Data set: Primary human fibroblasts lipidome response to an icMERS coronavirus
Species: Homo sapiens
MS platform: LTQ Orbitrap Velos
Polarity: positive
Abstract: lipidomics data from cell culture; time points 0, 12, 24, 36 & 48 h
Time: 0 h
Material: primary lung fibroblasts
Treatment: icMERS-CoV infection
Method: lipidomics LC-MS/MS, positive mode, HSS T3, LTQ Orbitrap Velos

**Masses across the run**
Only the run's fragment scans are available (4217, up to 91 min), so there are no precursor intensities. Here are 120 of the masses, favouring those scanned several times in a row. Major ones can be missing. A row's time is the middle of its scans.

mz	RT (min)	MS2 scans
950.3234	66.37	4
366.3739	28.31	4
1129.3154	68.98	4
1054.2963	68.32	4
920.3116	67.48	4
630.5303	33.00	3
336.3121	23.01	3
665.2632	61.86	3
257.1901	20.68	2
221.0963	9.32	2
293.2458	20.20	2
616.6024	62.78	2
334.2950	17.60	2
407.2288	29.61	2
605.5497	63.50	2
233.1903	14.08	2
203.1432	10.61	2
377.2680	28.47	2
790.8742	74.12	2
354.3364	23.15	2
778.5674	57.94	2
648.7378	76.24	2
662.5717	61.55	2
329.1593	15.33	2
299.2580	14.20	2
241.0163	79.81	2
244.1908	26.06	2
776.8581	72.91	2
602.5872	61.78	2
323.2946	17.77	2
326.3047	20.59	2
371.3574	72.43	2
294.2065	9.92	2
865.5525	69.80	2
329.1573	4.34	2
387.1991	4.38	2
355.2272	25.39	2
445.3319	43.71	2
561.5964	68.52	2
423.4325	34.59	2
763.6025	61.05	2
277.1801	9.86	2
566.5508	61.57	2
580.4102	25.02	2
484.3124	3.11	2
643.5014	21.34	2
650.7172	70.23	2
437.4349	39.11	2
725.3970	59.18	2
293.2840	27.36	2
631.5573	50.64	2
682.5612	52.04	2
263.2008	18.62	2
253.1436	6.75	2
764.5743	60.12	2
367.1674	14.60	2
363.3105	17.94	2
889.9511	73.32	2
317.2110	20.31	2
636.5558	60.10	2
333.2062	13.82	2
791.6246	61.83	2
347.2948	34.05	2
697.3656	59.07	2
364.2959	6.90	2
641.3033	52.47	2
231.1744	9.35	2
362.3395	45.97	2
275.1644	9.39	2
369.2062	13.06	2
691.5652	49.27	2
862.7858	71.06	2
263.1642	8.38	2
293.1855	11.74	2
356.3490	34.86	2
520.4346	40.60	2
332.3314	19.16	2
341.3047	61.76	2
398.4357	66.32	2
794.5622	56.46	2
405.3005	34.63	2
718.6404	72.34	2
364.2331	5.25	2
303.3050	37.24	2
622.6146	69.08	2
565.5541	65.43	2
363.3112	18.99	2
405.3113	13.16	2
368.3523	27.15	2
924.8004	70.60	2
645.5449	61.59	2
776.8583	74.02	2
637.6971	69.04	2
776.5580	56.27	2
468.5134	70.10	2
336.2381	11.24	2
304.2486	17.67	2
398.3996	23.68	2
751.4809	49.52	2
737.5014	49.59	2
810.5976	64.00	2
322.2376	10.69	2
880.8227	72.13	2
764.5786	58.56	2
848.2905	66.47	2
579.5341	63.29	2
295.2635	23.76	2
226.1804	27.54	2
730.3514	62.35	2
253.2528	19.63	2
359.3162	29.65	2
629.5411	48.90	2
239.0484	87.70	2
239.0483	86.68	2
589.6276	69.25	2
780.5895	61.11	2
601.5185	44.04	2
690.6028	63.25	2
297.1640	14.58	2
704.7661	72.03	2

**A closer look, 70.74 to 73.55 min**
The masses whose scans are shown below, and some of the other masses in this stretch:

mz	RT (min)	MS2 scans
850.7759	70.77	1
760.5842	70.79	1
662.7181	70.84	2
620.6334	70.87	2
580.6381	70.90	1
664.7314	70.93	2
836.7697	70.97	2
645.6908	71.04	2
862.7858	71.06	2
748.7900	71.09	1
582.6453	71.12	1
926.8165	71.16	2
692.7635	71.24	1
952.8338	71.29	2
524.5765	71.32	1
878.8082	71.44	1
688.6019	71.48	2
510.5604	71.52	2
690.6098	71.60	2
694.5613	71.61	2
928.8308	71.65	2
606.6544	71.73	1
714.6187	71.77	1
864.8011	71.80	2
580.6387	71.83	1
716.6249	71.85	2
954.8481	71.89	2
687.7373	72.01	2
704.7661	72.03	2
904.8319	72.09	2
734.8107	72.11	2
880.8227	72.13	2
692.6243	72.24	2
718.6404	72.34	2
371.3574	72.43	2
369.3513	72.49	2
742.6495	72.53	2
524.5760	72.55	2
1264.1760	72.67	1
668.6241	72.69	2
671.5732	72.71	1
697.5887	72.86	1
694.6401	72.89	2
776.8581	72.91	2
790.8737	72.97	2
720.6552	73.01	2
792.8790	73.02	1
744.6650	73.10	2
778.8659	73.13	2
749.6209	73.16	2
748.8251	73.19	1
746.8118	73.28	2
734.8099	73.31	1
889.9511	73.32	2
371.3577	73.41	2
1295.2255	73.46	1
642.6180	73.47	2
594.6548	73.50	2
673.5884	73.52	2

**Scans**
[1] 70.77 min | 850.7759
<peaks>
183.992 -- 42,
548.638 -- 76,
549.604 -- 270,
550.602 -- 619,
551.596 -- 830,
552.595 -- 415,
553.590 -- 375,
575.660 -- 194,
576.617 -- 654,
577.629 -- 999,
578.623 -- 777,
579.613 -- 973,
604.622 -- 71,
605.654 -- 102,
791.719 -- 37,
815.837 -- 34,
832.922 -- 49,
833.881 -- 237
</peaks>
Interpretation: Ion formula probably C53H102NO6+. What was isolated is the M+2 isotope of that ion.

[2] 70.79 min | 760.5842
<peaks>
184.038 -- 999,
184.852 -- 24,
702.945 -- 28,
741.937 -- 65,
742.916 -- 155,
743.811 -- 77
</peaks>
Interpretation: The ion is C42H83NO8P+. A better scan would help confirm this.
Assigned peaks: 184.038: C4H11NO5P+

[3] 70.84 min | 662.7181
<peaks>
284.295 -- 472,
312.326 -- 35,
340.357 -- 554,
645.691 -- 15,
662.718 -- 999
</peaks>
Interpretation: Ion formula probably C45H92NO+.
Chance of each structure for C45H91NO [M+H]+: CCCCCCCCCCCCCCCCCCCCCCCNC(=O)CCCCCCCCCCCCCCCCCCCCC (in silico) (0.17) | other (0.83)
Assigned peaks: 662.718: C45H92NO+ (precursor) | 340.357: C22H46NO+ | 312.326: C20H42NO+ | 284.295: C18H38NO+

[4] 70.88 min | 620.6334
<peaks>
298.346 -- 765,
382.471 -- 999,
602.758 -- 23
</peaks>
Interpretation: The ion is C41H82NO2+. A better scan would help confirm this.

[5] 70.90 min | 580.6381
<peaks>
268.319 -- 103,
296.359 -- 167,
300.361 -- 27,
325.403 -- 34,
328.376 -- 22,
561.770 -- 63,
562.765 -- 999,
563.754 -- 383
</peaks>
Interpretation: Reads as inorganic or metal-containing ion.

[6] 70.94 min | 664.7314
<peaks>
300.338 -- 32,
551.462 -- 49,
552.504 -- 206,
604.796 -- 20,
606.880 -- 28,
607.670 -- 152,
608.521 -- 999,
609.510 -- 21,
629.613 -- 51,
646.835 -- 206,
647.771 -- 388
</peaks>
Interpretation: Reads as inorganic or metal-containing ion.

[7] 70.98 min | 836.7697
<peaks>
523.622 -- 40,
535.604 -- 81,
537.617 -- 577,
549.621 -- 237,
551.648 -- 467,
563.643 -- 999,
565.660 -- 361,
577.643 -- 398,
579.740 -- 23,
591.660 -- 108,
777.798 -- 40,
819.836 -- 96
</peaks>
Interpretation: The ion is C52H102NO6+. A better scan would help confirm this.

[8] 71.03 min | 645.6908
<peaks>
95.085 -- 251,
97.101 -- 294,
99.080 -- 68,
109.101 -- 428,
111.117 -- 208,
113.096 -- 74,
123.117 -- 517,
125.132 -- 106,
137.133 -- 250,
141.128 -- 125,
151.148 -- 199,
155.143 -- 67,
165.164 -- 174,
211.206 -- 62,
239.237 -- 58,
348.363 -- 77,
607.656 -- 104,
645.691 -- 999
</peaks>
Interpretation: Ion formula probably C45H89O+.
Assigned peaks: 645.691: C45H89O+ (precursor) | 239.237: C16H31O+ | 211.206: C14H27O+ | 165.164: C12H21+ | 155.143: C10H19O+ | 151.148: C11H19+ | 141.128: C9H17O+ | 137.133: C10H17+ | 125.132: C9H17+ | 123.117: C9H15+ | 113.096: C7H13O+ | 111.117: C8H15+ | 109.101: C8H13+ | 99.080: C6H11O+ | 97.101: C7H13+ | 95.085: C7H11+

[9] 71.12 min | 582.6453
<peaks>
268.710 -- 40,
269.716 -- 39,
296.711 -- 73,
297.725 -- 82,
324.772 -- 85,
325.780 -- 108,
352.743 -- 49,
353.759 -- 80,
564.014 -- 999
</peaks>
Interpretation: Reads as inorganic or metal-containing ion.

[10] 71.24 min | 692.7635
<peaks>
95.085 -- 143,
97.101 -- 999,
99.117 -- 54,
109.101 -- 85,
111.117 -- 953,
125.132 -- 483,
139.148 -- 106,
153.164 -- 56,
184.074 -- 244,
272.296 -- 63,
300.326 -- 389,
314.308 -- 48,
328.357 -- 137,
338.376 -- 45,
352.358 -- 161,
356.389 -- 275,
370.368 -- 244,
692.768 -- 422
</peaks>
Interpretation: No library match. Candidate ion formulas, none certain: C47H98NO+ 0.49. By mass alone: 153.164 C11H21+, 139.148 C10H19+, 125.132 C9H17+, 111.117 C8H15+, 109.101 C8H13+, 99.117 C7H15+, 97.101 C7H13+, 95.085 C7H11+.

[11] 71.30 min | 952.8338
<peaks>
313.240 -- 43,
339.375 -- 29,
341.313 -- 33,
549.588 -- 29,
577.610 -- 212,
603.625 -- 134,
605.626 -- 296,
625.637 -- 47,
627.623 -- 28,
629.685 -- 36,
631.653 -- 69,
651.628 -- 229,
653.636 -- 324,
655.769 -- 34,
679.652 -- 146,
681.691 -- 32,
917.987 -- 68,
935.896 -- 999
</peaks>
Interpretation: Ion formula probably C61H110NO6+.

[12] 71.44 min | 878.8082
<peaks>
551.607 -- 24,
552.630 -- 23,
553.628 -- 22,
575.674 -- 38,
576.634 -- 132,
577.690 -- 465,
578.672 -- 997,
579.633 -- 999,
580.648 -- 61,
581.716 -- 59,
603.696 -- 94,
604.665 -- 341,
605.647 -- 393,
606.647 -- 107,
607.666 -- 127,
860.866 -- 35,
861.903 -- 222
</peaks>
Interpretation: Ion formula probably C55H106NO6+. What was isolated is the M+2 isotope of that ion.

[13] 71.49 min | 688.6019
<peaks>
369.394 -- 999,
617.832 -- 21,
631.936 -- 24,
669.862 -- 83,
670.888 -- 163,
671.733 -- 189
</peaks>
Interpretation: Reads as inorganic or metal-containing ion.

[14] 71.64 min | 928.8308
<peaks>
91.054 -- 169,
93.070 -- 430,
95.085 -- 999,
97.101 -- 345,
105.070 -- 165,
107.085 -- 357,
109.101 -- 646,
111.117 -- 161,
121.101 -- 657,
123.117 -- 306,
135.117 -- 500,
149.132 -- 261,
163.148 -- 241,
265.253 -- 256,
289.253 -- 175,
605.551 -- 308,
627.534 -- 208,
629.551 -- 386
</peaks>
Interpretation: [M+NH4]+ of TG 56:4, C59H106O6 (rule-based lipid annotation). Only the total of carbons and double bonds is known.
Assigned peaks: 629.551: C41H73O4+ | 627.534: C41H71O4+ | 605.551: C39H73O4+ | 289.253: C20H33O+ | 265.253: C18H33O+ | 163.148: C12H19+ | 149.132: C11H17+ | 135.117: C10H15+ | 123.117: C9H15+ | 121.101: C9H13+ | 111.117: C8H15+ | 109.101: C8H13+ | 107.085: C8H11+ | 105.070: C8H9+ | 97.101: C7H13+ | 95.085: C7H11+ | 93.070: C7H9+ | 91.054: C7H7+

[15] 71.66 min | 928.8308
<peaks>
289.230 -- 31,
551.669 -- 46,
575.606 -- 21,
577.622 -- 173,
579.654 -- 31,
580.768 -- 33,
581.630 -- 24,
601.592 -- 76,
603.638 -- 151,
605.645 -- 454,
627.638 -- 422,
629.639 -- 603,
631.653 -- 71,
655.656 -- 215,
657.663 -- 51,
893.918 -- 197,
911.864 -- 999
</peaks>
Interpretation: Ion formula probably C59H110NO6+.

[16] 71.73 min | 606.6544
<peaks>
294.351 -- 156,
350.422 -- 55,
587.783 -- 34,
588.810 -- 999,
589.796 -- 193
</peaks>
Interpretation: Reads as inorganic or metal-containing ion. A better scan would help confirm this.

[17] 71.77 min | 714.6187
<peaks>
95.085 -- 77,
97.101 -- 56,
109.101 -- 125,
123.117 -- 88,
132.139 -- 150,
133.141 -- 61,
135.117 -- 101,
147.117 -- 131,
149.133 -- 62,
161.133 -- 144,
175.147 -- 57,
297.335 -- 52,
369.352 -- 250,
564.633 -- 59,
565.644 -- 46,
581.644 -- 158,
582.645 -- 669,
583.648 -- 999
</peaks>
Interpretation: The ion is C49H80NO2+. Some main peaks are unassigned, so the spectrum may be mixed.

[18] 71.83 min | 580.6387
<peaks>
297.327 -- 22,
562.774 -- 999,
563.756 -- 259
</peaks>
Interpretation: Reads as inorganic or metal-containing ion. A better scan would help confirm this.

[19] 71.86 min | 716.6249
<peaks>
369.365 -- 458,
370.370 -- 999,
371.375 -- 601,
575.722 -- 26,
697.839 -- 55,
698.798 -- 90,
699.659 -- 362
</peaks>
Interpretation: Ion formula probably C49H80NO2+. What was isolated is the M+2 isotope of that ion.

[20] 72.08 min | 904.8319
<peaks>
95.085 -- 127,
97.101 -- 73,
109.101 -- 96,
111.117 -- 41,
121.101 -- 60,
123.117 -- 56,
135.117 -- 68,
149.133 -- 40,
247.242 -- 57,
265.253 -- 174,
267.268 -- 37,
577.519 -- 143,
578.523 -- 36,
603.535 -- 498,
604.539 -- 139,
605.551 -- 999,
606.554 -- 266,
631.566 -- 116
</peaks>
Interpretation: triacylglycerol; TG 54:2; C57H106O6; [M+NH4]+.
Assigned peaks: 631.566: C41H75O4+ | 605.551: C39H73O4+ | 603.535: C39H71O4+ | 577.519: C37H69O4+ | 265.253: C18H33O+ | 247.242: C18H31+ | 135.117: C10H15+ | 123.117: C9H15+ | 121.101: C9H13+ | 111.117: C8H15+ | 109.101: C8H13+ | 97.101: C7H13+ | 95.085: C7H11+

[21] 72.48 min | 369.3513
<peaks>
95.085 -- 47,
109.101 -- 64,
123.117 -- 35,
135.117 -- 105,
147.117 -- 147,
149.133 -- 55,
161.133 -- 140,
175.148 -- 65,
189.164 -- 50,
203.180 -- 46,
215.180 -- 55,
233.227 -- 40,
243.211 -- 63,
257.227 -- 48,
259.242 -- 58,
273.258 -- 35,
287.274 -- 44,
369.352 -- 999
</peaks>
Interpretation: The ion is C27H45+. Class: Steroids and steroid derivatives.
Assigned peaks: 369.352: C27H45+ (precursor) | 287.274: C21H35+ loss of C6H10 | 273.258: C20H33+ loss of C7H12 | 259.242: C19H31+ | 257.227: C19H29+ | 243.211: C18H27+ | 233.227: C17H29+ | 215.180: C16H23+ | 203.180: C15H23+ | 189.164: C14H21+ | 175.148: C13H19+ | 161.133: C12H17+ | 149.133: C11H17+ | 147.117: C11H15+ | 135.117: C10H15+ | 123.117: C9H15+ | 109.101: C8H13+ | 95.085: C7H11+

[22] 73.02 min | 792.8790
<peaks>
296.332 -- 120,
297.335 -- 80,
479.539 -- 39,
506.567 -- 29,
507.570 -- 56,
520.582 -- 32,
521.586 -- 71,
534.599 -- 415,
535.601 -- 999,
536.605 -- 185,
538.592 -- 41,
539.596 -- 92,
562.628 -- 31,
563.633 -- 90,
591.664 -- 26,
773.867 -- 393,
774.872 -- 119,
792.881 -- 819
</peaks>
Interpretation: Ion formula probably C54H112NO+. What was isolated is the M+2 isotope of that ion.

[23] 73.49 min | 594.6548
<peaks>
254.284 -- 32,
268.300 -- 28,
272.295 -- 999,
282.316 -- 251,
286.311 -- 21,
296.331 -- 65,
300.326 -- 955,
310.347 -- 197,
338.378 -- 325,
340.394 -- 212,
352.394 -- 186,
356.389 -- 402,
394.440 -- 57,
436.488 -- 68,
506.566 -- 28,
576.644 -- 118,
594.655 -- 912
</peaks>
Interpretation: The ion is C40H84NO+.
Assigned peaks: 594.655: C40H84NO+ (precursor) | 576.644: C40H82N+ loss of H2O | 436.488: C30H62N+ | 394.440: C27H56N+ | 356.389: C23H50NO+ | 352.394: C24H50N+ | 340.394: C23H50N+ | 338.378: C23H48N+ | 310.347: C21H44N+ | 300.326: C19H42NO+ | 296.331: C20H42N+ | 282.316: C19H40N+ | 272.295: C17H38NO+

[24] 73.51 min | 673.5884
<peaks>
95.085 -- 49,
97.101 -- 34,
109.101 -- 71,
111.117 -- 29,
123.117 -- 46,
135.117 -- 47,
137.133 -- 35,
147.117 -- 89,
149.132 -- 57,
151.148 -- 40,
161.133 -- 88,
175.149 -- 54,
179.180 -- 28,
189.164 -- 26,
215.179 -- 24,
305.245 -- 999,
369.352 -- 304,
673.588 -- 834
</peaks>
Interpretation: Ion C45H78NaO2+, likely [M+Na]+ of C45H78O2; structure open.
Assigned peaks: 673.588: C45H78NaO2+ (precursor) | 369.352: C27H45+ | 305.245: C18H34NaO2+ | 175.149: C13H19+ | 161.133: C12H17+ | 149.132: C11H17+ | 147.117: C11H15+ | 135.117: C10H15+ | 123.117: C9H15+ | 109.101: C8H13+ | 95.085: C7H11+

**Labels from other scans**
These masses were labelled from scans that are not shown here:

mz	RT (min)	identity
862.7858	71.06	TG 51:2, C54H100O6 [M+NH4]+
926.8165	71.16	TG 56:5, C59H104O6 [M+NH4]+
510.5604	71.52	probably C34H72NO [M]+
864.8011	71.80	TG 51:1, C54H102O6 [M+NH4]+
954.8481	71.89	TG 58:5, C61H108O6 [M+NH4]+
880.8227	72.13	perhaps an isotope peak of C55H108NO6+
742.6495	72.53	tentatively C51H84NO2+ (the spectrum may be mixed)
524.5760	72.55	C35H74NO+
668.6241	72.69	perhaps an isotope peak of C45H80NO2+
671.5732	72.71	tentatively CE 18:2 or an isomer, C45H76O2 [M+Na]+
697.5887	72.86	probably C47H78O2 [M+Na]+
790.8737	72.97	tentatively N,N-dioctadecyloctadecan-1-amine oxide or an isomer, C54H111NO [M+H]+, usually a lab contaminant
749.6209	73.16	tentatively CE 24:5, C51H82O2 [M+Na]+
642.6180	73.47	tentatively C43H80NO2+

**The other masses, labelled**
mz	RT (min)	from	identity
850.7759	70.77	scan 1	perhaps an isotope peak of C53H102NO6+
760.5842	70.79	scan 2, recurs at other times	probably C42H83NO8P+ (perhaps background, or a peak's tail)
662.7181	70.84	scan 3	tentatively C45H92NO+
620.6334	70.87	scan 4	probably C41H82NO2+
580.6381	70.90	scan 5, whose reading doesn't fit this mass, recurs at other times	not assigned (perhaps background, or a peak's tail)
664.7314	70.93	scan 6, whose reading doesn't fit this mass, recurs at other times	not assigned (perhaps background, or a peak's tail)
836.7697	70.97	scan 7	probably C52H102NO6+
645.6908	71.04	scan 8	tentatively C45H89O+
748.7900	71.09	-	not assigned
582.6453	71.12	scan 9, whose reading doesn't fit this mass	not assigned
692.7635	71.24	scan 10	not assigned
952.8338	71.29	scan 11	tentatively C61H110NO6+
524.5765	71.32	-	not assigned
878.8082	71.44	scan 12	perhaps an isotope peak of C55H106NO6+
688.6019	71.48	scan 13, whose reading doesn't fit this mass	not assigned
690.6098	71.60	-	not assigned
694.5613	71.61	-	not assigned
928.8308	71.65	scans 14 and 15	TG 56:4, C59H106O6 [M+NH4]+
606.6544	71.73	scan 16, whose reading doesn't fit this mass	not assigned
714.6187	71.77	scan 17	probably C49H80NO2+ (the spectrum may be mixed)
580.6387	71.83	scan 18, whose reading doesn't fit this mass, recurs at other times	not assigned (perhaps background, or a peak's tail)
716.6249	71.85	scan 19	perhaps an isotope peak of C49H80NO2+
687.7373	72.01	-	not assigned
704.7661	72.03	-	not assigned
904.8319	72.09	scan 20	TG 54:2, C57H106O6 [M+NH4]+
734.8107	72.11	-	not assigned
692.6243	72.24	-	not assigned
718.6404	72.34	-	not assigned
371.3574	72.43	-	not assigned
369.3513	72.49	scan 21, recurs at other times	C27H45+ (perhaps background, or a peak's tail)
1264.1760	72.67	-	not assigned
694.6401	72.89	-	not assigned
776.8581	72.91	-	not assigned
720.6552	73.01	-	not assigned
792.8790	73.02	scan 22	perhaps an isotope peak of C54H112NO+
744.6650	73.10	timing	probably [M+NH4]+ of the molecule that gives 749.6209 (tentatively CE 24:5)
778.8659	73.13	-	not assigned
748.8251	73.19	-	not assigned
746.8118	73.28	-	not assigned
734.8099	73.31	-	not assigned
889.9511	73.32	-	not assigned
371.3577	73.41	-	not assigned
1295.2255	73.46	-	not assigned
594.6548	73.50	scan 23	C40H84NO+
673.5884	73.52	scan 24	probably C45H78O2 [M+Na]+

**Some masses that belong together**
- At 73.16 min, 2 masses probably come from one molecule, tentatively CE 24:5 (C51H82O2): 749.6209 [M+Na]+ and 744.6650 [M+NH4]+.